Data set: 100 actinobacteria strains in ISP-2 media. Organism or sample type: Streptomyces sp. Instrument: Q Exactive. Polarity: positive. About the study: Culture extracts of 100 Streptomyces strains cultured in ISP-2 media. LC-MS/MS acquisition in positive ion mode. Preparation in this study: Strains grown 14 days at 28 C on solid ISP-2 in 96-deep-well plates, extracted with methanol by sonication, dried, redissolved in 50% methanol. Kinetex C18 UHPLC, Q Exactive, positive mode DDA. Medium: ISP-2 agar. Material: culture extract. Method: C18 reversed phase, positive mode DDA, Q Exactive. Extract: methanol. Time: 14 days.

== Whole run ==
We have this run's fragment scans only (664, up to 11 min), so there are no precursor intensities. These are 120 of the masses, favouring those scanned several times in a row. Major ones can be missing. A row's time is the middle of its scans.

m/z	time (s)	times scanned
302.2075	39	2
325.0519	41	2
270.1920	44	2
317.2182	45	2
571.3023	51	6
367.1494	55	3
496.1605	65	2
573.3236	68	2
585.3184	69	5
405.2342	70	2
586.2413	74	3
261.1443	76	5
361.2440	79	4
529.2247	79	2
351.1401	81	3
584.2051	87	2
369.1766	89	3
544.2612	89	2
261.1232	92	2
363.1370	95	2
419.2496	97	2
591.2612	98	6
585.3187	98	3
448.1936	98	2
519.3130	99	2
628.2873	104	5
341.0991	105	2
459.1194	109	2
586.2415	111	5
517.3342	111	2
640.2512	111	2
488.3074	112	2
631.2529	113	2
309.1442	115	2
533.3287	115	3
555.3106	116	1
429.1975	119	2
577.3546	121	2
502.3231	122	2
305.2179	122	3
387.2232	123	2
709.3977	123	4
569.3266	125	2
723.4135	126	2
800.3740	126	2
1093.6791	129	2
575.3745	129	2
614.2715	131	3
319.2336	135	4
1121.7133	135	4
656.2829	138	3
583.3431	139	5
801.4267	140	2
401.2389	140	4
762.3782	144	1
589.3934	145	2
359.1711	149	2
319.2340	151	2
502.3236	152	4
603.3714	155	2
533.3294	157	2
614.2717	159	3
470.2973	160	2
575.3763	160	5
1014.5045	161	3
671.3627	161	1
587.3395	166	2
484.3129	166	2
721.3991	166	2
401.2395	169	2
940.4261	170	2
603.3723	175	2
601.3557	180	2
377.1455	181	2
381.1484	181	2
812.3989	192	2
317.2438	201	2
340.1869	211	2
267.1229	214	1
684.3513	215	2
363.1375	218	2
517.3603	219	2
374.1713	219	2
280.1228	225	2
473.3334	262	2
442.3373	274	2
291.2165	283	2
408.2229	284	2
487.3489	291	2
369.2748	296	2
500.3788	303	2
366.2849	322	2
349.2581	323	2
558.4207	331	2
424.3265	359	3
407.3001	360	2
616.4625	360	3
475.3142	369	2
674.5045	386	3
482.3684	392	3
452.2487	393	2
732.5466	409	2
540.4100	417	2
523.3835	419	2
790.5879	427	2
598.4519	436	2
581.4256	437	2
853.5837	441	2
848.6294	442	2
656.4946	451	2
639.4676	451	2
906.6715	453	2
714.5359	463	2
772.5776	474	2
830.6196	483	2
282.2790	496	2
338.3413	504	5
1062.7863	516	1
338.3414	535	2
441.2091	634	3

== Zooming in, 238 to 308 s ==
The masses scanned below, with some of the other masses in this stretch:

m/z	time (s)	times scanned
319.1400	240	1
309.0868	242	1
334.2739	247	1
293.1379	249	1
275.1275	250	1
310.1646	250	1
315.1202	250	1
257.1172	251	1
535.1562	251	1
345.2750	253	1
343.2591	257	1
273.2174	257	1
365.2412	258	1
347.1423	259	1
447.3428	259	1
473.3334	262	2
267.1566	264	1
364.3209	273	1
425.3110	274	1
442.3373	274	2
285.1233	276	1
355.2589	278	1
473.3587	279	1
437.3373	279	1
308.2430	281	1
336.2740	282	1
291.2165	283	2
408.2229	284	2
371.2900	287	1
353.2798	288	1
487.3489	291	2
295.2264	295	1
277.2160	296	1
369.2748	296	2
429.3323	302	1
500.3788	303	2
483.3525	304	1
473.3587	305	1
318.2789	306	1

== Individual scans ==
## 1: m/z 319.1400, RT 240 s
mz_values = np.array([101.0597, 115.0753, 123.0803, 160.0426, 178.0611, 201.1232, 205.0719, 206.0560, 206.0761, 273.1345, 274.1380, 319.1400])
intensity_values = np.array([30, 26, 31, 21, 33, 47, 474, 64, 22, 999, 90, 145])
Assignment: C15H19N4O4+; most likely C15H18N4O4 as [M+H]+. No structure assigned.
Fragment ions: m/z 319.1400 C15H19N4O4+ (precursor); m/z 273.1345 C14H17N4O2+ (loss of CH2O2); m/z 206.0560 C9H8N3O3+; m/z 205.0719 C9H9N4O2+
Structure candidates for C15H18N4O4 [M+H]+, most likely first: 0.15 CCC(C)C(NC(=O)c1ccc2nc(C)[nH]c(=O)c2n1)C(=O)O (in silico); 0.85 other

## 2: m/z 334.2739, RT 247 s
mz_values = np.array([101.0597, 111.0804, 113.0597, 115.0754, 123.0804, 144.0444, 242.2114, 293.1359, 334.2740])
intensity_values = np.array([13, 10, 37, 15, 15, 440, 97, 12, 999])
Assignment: C21H36NO2+; most likely C21H36NO2 as [M]+. No structure assigned.

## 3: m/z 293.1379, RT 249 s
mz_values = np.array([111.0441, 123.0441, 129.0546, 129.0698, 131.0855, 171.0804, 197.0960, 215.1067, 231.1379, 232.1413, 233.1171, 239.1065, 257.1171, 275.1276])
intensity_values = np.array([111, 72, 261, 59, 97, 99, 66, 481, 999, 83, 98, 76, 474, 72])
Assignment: C16H21O5+; most likely C16H20O5 as [M+H]+. No structure assigned.
Fragment ions: m/z 275.1276 C16H19O4+ (loss of H2O); m/z 257.1171 C16H17O3+ (loss of 2 H2O); m/z 239.1065 C16H15O2+ (loss of 3 H2O); m/z 233.1171 C14H17O3+ (loss of C2H4O2); m/z 231.1379 C15H19O2+ (loss of CH2O3); m/z 215.1067 C14H15O2+ (loss of C2H6O3); m/z 197.0960 C14H13O+; m/z 171.0804 C12H11O+; m/z 131.0855 C10H11+; m/z 129.0698 C10H9+; m/z 129.0546 C6H9O3+; m/z 123.0441 C7H7O2+; m/z 111.0441 C6H7O2+

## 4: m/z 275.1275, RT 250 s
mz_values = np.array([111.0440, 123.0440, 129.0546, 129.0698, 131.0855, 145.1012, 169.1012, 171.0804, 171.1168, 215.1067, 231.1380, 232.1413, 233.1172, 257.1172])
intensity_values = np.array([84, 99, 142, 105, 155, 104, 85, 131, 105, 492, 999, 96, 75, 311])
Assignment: Elutes with scan 3, and together they fit one molecule, C16H20O5, as [M+H]+ there and [M+H-H2O]+ here. The ion is then C16H19O4+.
Fragment ions: m/z 257.1172 C16H17O3+ (loss of H2O); m/z 233.1172 C14H17O3+ (loss of C2H2O); m/z 231.1380 C15H19O2+ (loss of CO2); m/z 215.1067 C14H15O2+ (loss of C2H4O2); m/z 171.1168 C13H15+; m/z 171.0804 C12H11O+; m/z 169.1012 C13H13+; m/z 145.1012 C11H13+; m/z 131.0855 C10H11+; m/z 129.0698 C10H9+; m/z 129.0546 C6H9O3+; m/z 123.0440 C7H7O2+; m/z 111.0440 C6H7O2+

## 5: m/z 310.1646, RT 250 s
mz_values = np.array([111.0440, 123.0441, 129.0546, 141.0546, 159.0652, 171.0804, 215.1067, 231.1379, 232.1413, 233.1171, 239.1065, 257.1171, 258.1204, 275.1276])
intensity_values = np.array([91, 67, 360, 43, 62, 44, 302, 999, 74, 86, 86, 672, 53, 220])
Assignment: Appears at about the same time as scan 3, and together they fit one molecule, C16H20O5, as [M+H]+ there and [M+NH4]+ here. So this ion is probably C16H24NO5+.
Fragment ions: m/z 275.1276 C16H19O4+ (loss of H2O + NH3); m/z 257.1171 C16H17O3+ (loss of 2 H2O + NH3); m/z 239.1065 C16H15O2+; m/z 233.1171 C14H17O3+ (loss of C2H7NO2); m/z 231.1379 C15H19O2+ (loss of CH5NO3); m/z 215.1067 C14H15O2+; m/z 159.0652 C7H11O4+; m/z 141.0546 C7H9O3+; m/z 129.0546 C6H9O3+; m/z 123.0441 C7H7O2+; m/z 111.0440 C6H7O2+

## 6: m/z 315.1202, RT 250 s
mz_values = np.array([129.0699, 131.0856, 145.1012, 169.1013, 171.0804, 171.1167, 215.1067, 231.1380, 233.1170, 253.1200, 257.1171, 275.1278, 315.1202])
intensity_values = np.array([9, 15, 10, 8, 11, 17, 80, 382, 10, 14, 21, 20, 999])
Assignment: Comes out with scan 3, and together they fit one molecule, C16H20O5, as [M+H]+ there and [M+Na]+ here. That would make the ion C16H20NaO5+.
Fragment ions: m/z 315.1202 C16H20NaO5+ (precursor); m/z 275.1278 C16H19O4+ (loss of HNaO); m/z 257.1171 C16H17O3+; m/z 231.1380 C15H19O2+ (loss of CHNaO3); m/z 215.1067 C14H15O2+; m/z 171.1167 C13H15+; m/z 131.0856 C10H11+

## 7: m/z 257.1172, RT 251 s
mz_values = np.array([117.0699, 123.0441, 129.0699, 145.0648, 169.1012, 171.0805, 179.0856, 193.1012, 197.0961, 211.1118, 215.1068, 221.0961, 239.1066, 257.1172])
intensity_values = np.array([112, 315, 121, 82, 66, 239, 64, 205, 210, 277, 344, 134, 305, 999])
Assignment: Comes out with scan 3, and together they fit one molecule, C16H20O5, as [M+H]+ there and [M+H-2H2O]+ here. So this ion is probably C16H17O3+.
Fragment ions: m/z 257.1172 C16H17O3+ (precursor); m/z 239.1066 C16H15O2+ (loss of H2O); m/z 221.0961 C16H13O+ (loss of 2 H2O); m/z 215.1068 C14H15O2+ (loss of C2H2O); m/z 211.1118 C15H15O+ (loss of CH2O2); m/z 197.0961 C14H13O+ (loss of C2H4O2); m/z 193.1012 C15H13+ (loss of CH2O2 + H2O); m/z 179.0856 C14H11+ (loss of C2H6O3); m/z 171.0805 C12H11O+ (loss of C4H6O2); m/z 169.1012 C13H13+ (loss of C3H4O3); m/z 145.0648 C10H9O+; m/z 129.0699 C10H9+; m/z 123.0441 C7H7O2+; m/z 117.0699 C9H9+

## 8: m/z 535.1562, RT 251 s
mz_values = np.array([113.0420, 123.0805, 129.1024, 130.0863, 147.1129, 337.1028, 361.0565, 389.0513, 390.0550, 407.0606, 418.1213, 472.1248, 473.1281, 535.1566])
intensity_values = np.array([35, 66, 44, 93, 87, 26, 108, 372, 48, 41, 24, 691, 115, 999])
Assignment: By mass alone: 147.1129 C6H15N2O2+, 130.0863 C6H12NO2+, 129.1024 C6H13N2O+, 123.0805 C8H11O+.

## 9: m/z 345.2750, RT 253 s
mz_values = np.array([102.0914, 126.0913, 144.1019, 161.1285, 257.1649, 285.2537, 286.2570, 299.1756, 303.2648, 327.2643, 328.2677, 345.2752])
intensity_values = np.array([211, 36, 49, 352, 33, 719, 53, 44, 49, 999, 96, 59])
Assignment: Losses from the precursor: H2O to 327.2643, C2H4O2 to 285.2537. Formula candidates: C18H37N2O4+ 0.87. The first would be C18H36N2O4 as [M+H]+. If C18H37N2O4+: peaks explained: 327.2643 C18H35N2O3+, 303.2648 C16H35N2O3+, 285.2537 C16H33N2O2+, 161.1285 C7H17N2O2+, 144.1019 C7H14NO2+, 102.0914 C5H12NO+.

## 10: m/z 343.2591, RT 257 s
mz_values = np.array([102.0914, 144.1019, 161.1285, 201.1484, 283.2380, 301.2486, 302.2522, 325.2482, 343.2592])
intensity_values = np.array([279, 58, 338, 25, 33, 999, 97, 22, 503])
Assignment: C18H35N2O4+; most likely C18H34N2O4 as [M+H]+. No structure assigned.
Fragment ions: m/z 343.2592 C18H35N2O4+ (precursor); m/z 301.2486 C16H33N2O3+ (loss of C2H2O); m/z 161.1285 C7H17N2O2+; m/z 144.1019 C7H14NO2+; m/z 102.0914 C5H12NO+

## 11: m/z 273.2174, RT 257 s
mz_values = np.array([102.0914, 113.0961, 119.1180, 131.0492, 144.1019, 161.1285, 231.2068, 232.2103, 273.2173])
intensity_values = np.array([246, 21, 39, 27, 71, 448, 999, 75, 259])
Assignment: Losses from the precursor: C2H2O to 231.2068. Formula candidates: C14H29N2O3+ 0.70. The first would be C14H28N2O3 as [M+H]+. If C14H29N2O3+: fragments: 231.2068 C12H27N2O2+, 161.1285 C7H17N2O2+, 144.1019 C7H14NO2+, 102.0914 C5H12NO+.

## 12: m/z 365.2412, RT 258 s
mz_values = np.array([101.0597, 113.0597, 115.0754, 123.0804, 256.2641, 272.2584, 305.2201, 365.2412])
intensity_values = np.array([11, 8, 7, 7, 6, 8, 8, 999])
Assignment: Appears at about the same time as scan 10, and the two masses fit one molecule, C18H34N2O4, as [M+H]+ there and [M+Na]+ here. So this ion is probably C18H34N2NaO4+.
Fragment ions: m/z 365.2412 C18H34N2NaO4+ (precursor); m/z 305.2201 C16H30N2NaO2+ (loss of C2H4O2); m/z 272.2584 C16H34NO2+ (loss of C2NNaO2); m/z 256.2641 C16H34NO+; m/z 123.0804 C8H11O+; m/z 115.0754 C6H11O2+; m/z 113.0597 C6H9O2+; m/z 101.0597 C5H9O2+

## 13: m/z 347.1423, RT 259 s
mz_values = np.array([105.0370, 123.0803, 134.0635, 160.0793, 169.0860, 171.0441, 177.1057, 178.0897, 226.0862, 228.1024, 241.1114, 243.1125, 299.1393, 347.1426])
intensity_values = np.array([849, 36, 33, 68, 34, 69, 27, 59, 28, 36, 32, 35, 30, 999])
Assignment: C18H23N2O3S+; most likely C18H22N2O3S as [M+H]+. No structure assigned.
Fragment ions: m/z 347.1426 C18H23N2O3S+ (precursor); m/z 243.1125 C14H15N2O2+; m/z 228.1024 C14H14NO2+; m/z 178.0897 C7H16NO2S+; m/z 171.0441 C11H7O2+; m/z 169.0860 C9H13O3+; m/z 160.0793 C7H14NOS+; m/z 123.0803 C8H11O+; m/z 105.0370 C4H9OS+

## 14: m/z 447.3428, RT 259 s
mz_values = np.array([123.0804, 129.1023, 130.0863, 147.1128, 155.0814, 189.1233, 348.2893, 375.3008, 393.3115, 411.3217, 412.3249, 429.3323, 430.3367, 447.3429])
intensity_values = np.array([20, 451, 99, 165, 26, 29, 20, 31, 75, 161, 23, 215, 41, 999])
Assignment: Ion formula probably C23H47N2O6+.
Fragment ions: m/z 447.3429 C23H47N2O6+ (precursor); m/z 429.3323 C23H45N2O5+ (loss of H2O); m/z 411.3217 C23H43N2O4+ (loss of 2 H2O); m/z 393.3115 C23H41N2O3+ (loss of 3 H2O); m/z 375.3008 C23H39N2O2+; m/z 348.2893 C22H38NO2+; m/z 189.1233 C8H17N2O3+; m/z 155.0814 C7H11N2O2+; m/z 147.1128 C6H15N2O2+; m/z 130.0863 C6H12NO2+; m/z 129.1023 C6H13N2O+; m/z 123.0804 C8H11O+

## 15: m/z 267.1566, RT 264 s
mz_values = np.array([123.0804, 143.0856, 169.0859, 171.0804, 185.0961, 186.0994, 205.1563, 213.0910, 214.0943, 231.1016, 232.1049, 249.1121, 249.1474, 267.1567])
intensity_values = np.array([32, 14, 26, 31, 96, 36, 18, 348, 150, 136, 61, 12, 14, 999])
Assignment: Ion formula probably C13H24NaO4+. The call may need more than this one scan.

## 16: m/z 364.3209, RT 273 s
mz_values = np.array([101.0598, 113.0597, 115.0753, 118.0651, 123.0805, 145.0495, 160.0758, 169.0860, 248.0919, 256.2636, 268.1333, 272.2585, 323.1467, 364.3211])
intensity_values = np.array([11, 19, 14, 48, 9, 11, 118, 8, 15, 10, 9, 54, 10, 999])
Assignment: Ion formula C23H42NO2+; adduct and structure open.
Fragment ions: m/z 364.3211 C23H42NO2+ (precursor); m/z 272.2585 C16H34NO2+ (loss of C7H8); m/z 256.2636 C16H34NO+; m/z 123.0805 C8H11O+; m/z 118.0651 C8H8N+; m/z 115.0753 C6H11O2+; m/z 113.0597 C6H9O2+; m/z 101.0598 C5H9O2+

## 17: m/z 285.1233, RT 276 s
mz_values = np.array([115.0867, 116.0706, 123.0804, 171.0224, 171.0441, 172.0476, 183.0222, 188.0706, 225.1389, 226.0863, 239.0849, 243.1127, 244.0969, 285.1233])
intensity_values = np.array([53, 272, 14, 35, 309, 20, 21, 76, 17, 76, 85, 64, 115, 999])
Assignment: Ion formula C16H17N2O3+; adduct and structure open.
Fragment ions: m/z 285.1233 C16H17N2O3+ (precursor); m/z 244.0969 C14H14NO3+ (loss of C2H3N); m/z 243.1127 C14H15N2O2+ (loss of C2H2O); m/z 226.0863 C14H12NO2+ (loss of C2H5NO); m/z 188.0706 C11H10NO2+ (loss of C5H7NO); m/z 171.0441 C11H7O2+; m/z 123.0804 C8H11O+; m/z 116.0706 C5H10NO2+; m/z 115.0867 C5H11N2O+

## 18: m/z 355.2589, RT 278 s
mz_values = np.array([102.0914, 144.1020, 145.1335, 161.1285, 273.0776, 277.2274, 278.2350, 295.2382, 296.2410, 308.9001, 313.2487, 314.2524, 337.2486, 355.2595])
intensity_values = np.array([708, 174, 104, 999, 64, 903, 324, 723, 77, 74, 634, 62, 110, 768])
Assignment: Ion formula probably C19H35N2O4+. Class: Carboxylic acids and derivatives. A better scan would help confirm this.
Fragment ions: m/z 355.2595 C19H35N2O4+ (precursor); m/z 337.2486 C19H33N2O3+ (loss of H2O); m/z 313.2487 C17H33N2O3+ (loss of C2H2O); m/z 295.2382 C17H31N2O2+ (loss of C2H4O2); m/z 278.2350 C17H30N2O+•; m/z 277.2274 C17H29N2O+ (loss of C2H6O3); m/z 161.1285 C7H17N2O2+; m/z 145.1335 C7H17N2O+; m/z 144.1020 C7H14NO2+; m/z 102.0914 C5H12NO+

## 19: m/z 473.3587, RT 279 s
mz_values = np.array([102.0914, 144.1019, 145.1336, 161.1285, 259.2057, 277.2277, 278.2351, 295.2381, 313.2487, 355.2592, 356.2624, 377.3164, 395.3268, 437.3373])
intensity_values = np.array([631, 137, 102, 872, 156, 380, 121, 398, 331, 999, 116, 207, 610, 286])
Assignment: Losses from the precursor: 2 H2O to 437.3373. By mass alone: 161.1285 C7H17N2O2+, 145.1336 C7H17N2O+, 144.1019 C7H14NO2+, 102.0914 C5H12NO+. Formula candidates: C25H49N2O6+ 0.16.

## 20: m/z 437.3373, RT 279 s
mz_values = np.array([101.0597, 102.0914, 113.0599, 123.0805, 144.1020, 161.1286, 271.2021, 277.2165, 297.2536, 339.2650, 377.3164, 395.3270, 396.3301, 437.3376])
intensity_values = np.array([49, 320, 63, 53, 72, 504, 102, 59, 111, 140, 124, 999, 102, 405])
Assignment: The ion is best explained as C25H45N2O4+.
Fragment ions: m/z 437.3376 C25H45N2O4+ (precursor); m/z 395.3270 C23H43N2O3+ (loss of C2H2O); m/z 377.3164 C23H41N2O2+ (loss of C2H4O2); m/z 339.2650 C19H35N2O3+ (loss of C6H10O); m/z 297.2536 C17H33N2O2+; m/z 277.2165 C18H29O2+; m/z 271.2021 C14H27N2O3+; m/z 161.1286 C7H17N2O2+; m/z 144.1020 C7H14NO2+; m/z 123.0805 C8H11O+; m/z 113.0599 C6H9O2+; m/z 102.0914 C5H12NO+; m/z 101.0597 C5H9O2+

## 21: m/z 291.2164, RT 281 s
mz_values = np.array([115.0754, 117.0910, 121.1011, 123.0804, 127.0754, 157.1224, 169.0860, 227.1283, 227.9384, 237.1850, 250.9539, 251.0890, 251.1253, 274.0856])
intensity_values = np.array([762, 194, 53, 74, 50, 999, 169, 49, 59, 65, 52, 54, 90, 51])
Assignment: C15H31O5+; most likely C15H30O5 as [M+H]+. No structure assigned.
Fragment ions: m/z 237.1850 C15H25O2+ (loss of 3 H2O); m/z 157.1224 C9H17O2+; m/z 127.0754 C7H11O2+; m/z 123.0804 C8H11O+; m/z 121.1011 C9H13+; m/z 117.0910 C6H13O2+; m/z 115.0754 C6H11O2+

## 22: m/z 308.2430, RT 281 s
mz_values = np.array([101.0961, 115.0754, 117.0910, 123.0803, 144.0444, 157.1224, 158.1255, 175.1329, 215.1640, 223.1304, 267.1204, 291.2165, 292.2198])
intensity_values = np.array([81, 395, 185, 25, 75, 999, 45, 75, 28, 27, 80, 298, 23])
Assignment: Elutes with scan 21, and the two masses fit one molecule, C15H30O5, as [M+H]+ there and [M+NH4]+ here. So this ion is probably C15H34NO5+.
Fragment ions: m/z 291.2165 C15H31O5+ (loss of NH3); m/z 175.1329 C9H19O3+; m/z 157.1224 C9H17O2+; m/z 117.0910 C6H13O2+; m/z 115.0754 C6H11O2+; m/z 101.0961 C6H13O+

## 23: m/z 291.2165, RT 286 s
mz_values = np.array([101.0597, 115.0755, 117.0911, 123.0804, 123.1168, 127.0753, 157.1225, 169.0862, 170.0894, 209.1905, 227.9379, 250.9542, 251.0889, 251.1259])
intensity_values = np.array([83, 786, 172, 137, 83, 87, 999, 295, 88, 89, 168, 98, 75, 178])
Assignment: C15H31O5+; most likely C15H30O5 as [M+H]+. No structure assigned.
Fragment ions: m/z 209.1905 C14H25O+; m/z 157.1225 C9H17O2+; m/z 127.0753 C7H11O2+; m/z 123.1168 C9H15+; m/z 123.0804 C8H11O+; m/z 117.0911 C6H13O2+; m/z 115.0755 C6H11O2+; m/z 101.0597 C5H9O2+

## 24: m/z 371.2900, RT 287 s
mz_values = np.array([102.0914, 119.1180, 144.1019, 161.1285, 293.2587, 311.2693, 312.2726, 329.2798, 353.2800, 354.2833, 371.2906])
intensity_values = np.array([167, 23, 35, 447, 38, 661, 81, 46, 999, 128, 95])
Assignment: C20H39N2O4+; most likely C20H38N2O4 as [M+H]+. No structure assigned.
Fragment ions: m/z 371.2906 C20H39N2O4+ (precursor); m/z 353.2800 C20H37N2O3+ (loss of H2O); m/z 329.2798 C18H37N2O3+ (loss of C2H2O); m/z 311.2693 C18H35N2O2+ (loss of C2H4O2); m/z 161.1285 C7H17N2O2+; m/z 102.0914 C5H12NO+

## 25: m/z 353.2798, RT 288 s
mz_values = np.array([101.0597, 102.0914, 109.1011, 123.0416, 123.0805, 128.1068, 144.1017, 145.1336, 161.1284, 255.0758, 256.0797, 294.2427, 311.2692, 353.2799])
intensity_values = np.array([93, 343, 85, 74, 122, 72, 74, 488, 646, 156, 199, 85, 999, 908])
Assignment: Appears at about the same time as scan 24, and the two masses fit one molecule, C20H38N2O4, as [M+H]+ there and [M+H-H2O]+ here. So this ion is probably C20H37N2O3+.
Fragment ions: m/z 353.2799 C20H37N2O3+ (precursor); m/z 311.2692 C18H35N2O2+ (loss of C2H2O); m/z 294.2427 C18H32NO2+ (loss of C2H5NO); m/z 161.1284 C7H17N2O2+; m/z 145.1336 C7H17N2O+; m/z 144.1017 C7H14NO2+; m/z 128.1068 C7H14NO+; m/z 123.0805 C8H11O+; m/z 109.1011 C8H13+; m/z 102.0914 C5H12NO+; m/z 101.0597 C5H9O2+
Structure candidates for C20H36N2O3 [M+H]+, most likely first: 0.10 COCCN1CCN(C(=O)CC2CC(C(C)C)C(CO)C=C2C)CC1; 0.90 other

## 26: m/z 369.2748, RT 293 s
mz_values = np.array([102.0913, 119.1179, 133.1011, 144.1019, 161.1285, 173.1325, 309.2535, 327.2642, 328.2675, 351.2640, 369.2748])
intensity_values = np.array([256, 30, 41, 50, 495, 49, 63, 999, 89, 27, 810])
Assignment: Ion formula probably C20H37N2O4+.
Fragment ions: m/z 369.2748 C20H37N2O4+ (precursor); m/z 327.2642 C18H35N2O3+ (loss of C2H2O); m/z 309.2535 C18H33N2O2+ (loss of C2H4O2); m/z 173.1325 C13H17+; m/z 161.1285 C7H17N2O2+; m/z 144.1019 C7H14NO2+; m/z 133.1011 C10H13+; m/z 102.0913 C5H12NO+

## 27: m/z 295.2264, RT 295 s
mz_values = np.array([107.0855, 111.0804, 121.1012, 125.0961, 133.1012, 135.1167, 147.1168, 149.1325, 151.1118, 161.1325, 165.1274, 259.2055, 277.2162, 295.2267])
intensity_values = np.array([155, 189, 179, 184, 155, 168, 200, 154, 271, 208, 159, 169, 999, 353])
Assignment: Ion formula C18H31O3+; adduct and structure open.
Fragment ions: m/z 295.2267 C18H31O3+ (precursor); m/z 277.2162 C18H29O2+ (loss of H2O); m/z 259.2055 C18H27O+ (loss of 2 H2O); m/z 165.1274 C11H17O+; m/z 161.1325 C12H17+; m/z 151.1118 C10H15O+; m/z 149.1325 C11H17+; m/z 147.1168 C11H15+; m/z 135.1167 C10H15+; m/z 133.1012 C10H13+; m/z 125.0961 C8H13O+; m/z 121.1012 C9H13+; m/z 111.0804 C7H11O+; m/z 107.0855 C8H11+

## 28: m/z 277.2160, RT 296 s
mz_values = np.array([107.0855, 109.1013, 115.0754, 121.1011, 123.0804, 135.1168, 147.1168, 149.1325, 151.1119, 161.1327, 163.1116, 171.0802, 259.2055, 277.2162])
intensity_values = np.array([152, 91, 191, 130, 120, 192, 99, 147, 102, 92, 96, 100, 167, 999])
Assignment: Ion formula C18H29O2+; adduct and structure open.
Fragment ions: m/z 277.2162 C18H29O2+ (precursor); m/z 259.2055 C18H27O+ (loss of H2O); m/z 163.1116 C11H15O+; m/z 161.1327 C12H17+; m/z 151.1119 C10H15O+; m/z 149.1325 C11H17+; m/z 147.1168 C11H15+; m/z 135.1168 C10H15+; m/z 123.0804 C8H11O+; m/z 121.1011 C9H13+; m/z 115.0754 C6H11O2+; m/z 109.1013 C8H13+; m/z 107.0855 C8H11+

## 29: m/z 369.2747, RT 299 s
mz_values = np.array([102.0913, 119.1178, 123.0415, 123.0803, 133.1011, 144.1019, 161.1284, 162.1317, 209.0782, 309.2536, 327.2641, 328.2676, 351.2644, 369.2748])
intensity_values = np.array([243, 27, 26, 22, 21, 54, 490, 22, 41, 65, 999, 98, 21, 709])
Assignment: Ion formula probably C20H37N2O4+.
Fragment ions: m/z 369.2748 C20H37N2O4+ (precursor); m/z 327.2641 C18H35N2O3+ (loss of C2H2O); m/z 309.2536 C18H33N2O2+ (loss of C2H4O2); m/z 161.1284 C7H17N2O2+; m/z 144.1019 C7H14NO2+; m/z 102.0913 C5H12NO+

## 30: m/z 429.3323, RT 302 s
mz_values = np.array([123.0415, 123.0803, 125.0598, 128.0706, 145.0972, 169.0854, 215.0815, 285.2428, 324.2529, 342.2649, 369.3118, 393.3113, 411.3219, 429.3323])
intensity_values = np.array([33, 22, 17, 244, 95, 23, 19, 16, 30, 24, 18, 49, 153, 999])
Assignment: Ion formula probably C23H45N2O5+.
Fragment ions: m/z 429.3323 C23H45N2O5+ (precursor); m/z 411.3219 C23H43N2O4+ (loss of H2O); m/z 393.3113 C23H41N2O3+ (loss of 2 H2O); m/z 369.3118 C21H41N2O3+ (loss of C2H4O2); m/z 342.2649 C19H36NO4+ (loss of C4H9NO); m/z 324.2529 C19H34NO3+; m/z 285.2428 C17H33O3+; m/z 169.0854 C9H13O3+; m/z 145.0972 C6H13N2O2+; m/z 128.0706 C6H10NO2+; m/z 125.0598 C7H9O2+; m/z 123.0803 C8H11O+

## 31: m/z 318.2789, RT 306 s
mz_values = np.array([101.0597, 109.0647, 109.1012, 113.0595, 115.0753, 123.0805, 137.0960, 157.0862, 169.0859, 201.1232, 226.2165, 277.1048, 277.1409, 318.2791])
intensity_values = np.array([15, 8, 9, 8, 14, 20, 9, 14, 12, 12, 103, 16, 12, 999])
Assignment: Ion formula C21H36NO+; adduct and structure open.
Fragment ions: m/z 318.2791 C21H36NO+ (precursor); m/z 226.2165 C14H28NO+ (loss of C7H8); m/z 137.0960 C9H13O+; m/z 123.0805 C8H11O+; m/z 109.1012 C8H13+; m/z 109.0647 C7H9O+

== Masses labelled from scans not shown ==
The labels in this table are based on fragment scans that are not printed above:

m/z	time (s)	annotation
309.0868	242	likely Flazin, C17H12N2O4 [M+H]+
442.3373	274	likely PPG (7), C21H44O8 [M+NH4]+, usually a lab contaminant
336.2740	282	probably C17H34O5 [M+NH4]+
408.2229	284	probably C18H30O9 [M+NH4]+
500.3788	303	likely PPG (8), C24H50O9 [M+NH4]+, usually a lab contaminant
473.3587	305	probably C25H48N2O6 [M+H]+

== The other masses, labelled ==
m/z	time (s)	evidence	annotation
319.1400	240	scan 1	probably C15H18N4O4 [M+H]+
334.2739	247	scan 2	probably C21H36NO2 [M]+
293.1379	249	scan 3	probably C16H20O5 [M+H]+
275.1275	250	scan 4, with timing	probably [M+H-H2O]+ of the molecule that gives 293.1379 (C16H20O5)
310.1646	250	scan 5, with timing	probably [M+NH4]+ of the molecule that gives 293.1379 (C16H20O5)
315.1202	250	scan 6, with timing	probably [M+Na]+ of the molecule that gives 293.1379 (C16H20O5)
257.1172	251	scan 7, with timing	probably [M+H-2H2O]+ of the molecule that gives 293.1379 (C16H20O5)
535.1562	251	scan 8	unlabelled
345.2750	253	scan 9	unlabelled
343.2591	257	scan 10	probably C18H34N2O4 [M+H]+
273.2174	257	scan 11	unlabelled
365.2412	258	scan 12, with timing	probably [M+Na]+ of the molecule that gives 343.2591 (C18H34N2O4)
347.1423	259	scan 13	probably C18H22N2O3S [M+H]+
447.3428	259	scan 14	tentatively C23H47N2O6+
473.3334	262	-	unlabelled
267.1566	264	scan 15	tentatively C13H24NaO4+
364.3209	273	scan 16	C23H42NO2+
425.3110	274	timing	probably [M+H]+ of the molecule that gives 442.3373 (likely PPG (7)), usually a lab contaminant
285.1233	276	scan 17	C16H17N2O3+
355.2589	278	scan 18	tentatively C19H35N2O4+
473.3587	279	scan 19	unlabelled
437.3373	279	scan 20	C25H45N2O4+
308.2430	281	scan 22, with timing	probably [M+NH4]+ of the molecule that gives 291.2165 (C15H30O5)
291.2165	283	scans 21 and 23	probably C15H30O5 [M+H]+
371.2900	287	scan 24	probably C20H38N2O4 [M+H]+
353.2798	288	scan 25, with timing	probably [M+H-H2O]+ of the molecule that gives 371.2900 (C20H38N2O4)
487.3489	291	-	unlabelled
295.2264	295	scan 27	C18H31O3+
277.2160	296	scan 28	C18H29O2+
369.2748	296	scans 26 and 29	tentatively C20H37N2O4+
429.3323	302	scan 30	tentatively C23H45N2O5+
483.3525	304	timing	probably [M+H]+ of the molecule that gives 500.3788 (likely PPG (8)), usually a lab contaminant
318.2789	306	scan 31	C21H36NO+

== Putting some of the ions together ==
- At 249 s, 5 masses probably come from one molecule, C16H20O5: 293.1379 [M+H]+, 315.1202 [M+Na]+, 310.1646 [M+NH4]+, 275.1275 [M+H-H2O]+ and 257.1172 [M+H-2H2O]+.
- At 257 s, 2 masses probably come from one molecule, C18H34N2O4: 343.2591 [M+H]+ and 365.2412 [M+Na]+.
- At 274 s, 2 masses probably come from one molecule, likely PPG (7) (C21H44O8), usually a lab contaminant: 442.3373 [M+NH4]+ and 425.3110 [M+H]+.
- At 283 s, 2 masses probably come from one molecule, C15H30O5: 291.2165 [M+H]+ and 308.2430 [M+NH4]+.
- At 287 s, 2 masses probably come from one molecule, C20H38N2O4: 371.2900 [M+H]+ and 353.2798 [M+H-H2O]+.
- At 303 s, 2 masses probably come from one molecule, likely PPG (8) (C24H50O9), usually a lab contaminant: 500.3788 [M+NH4]+ and 483.3525 [M+H]+.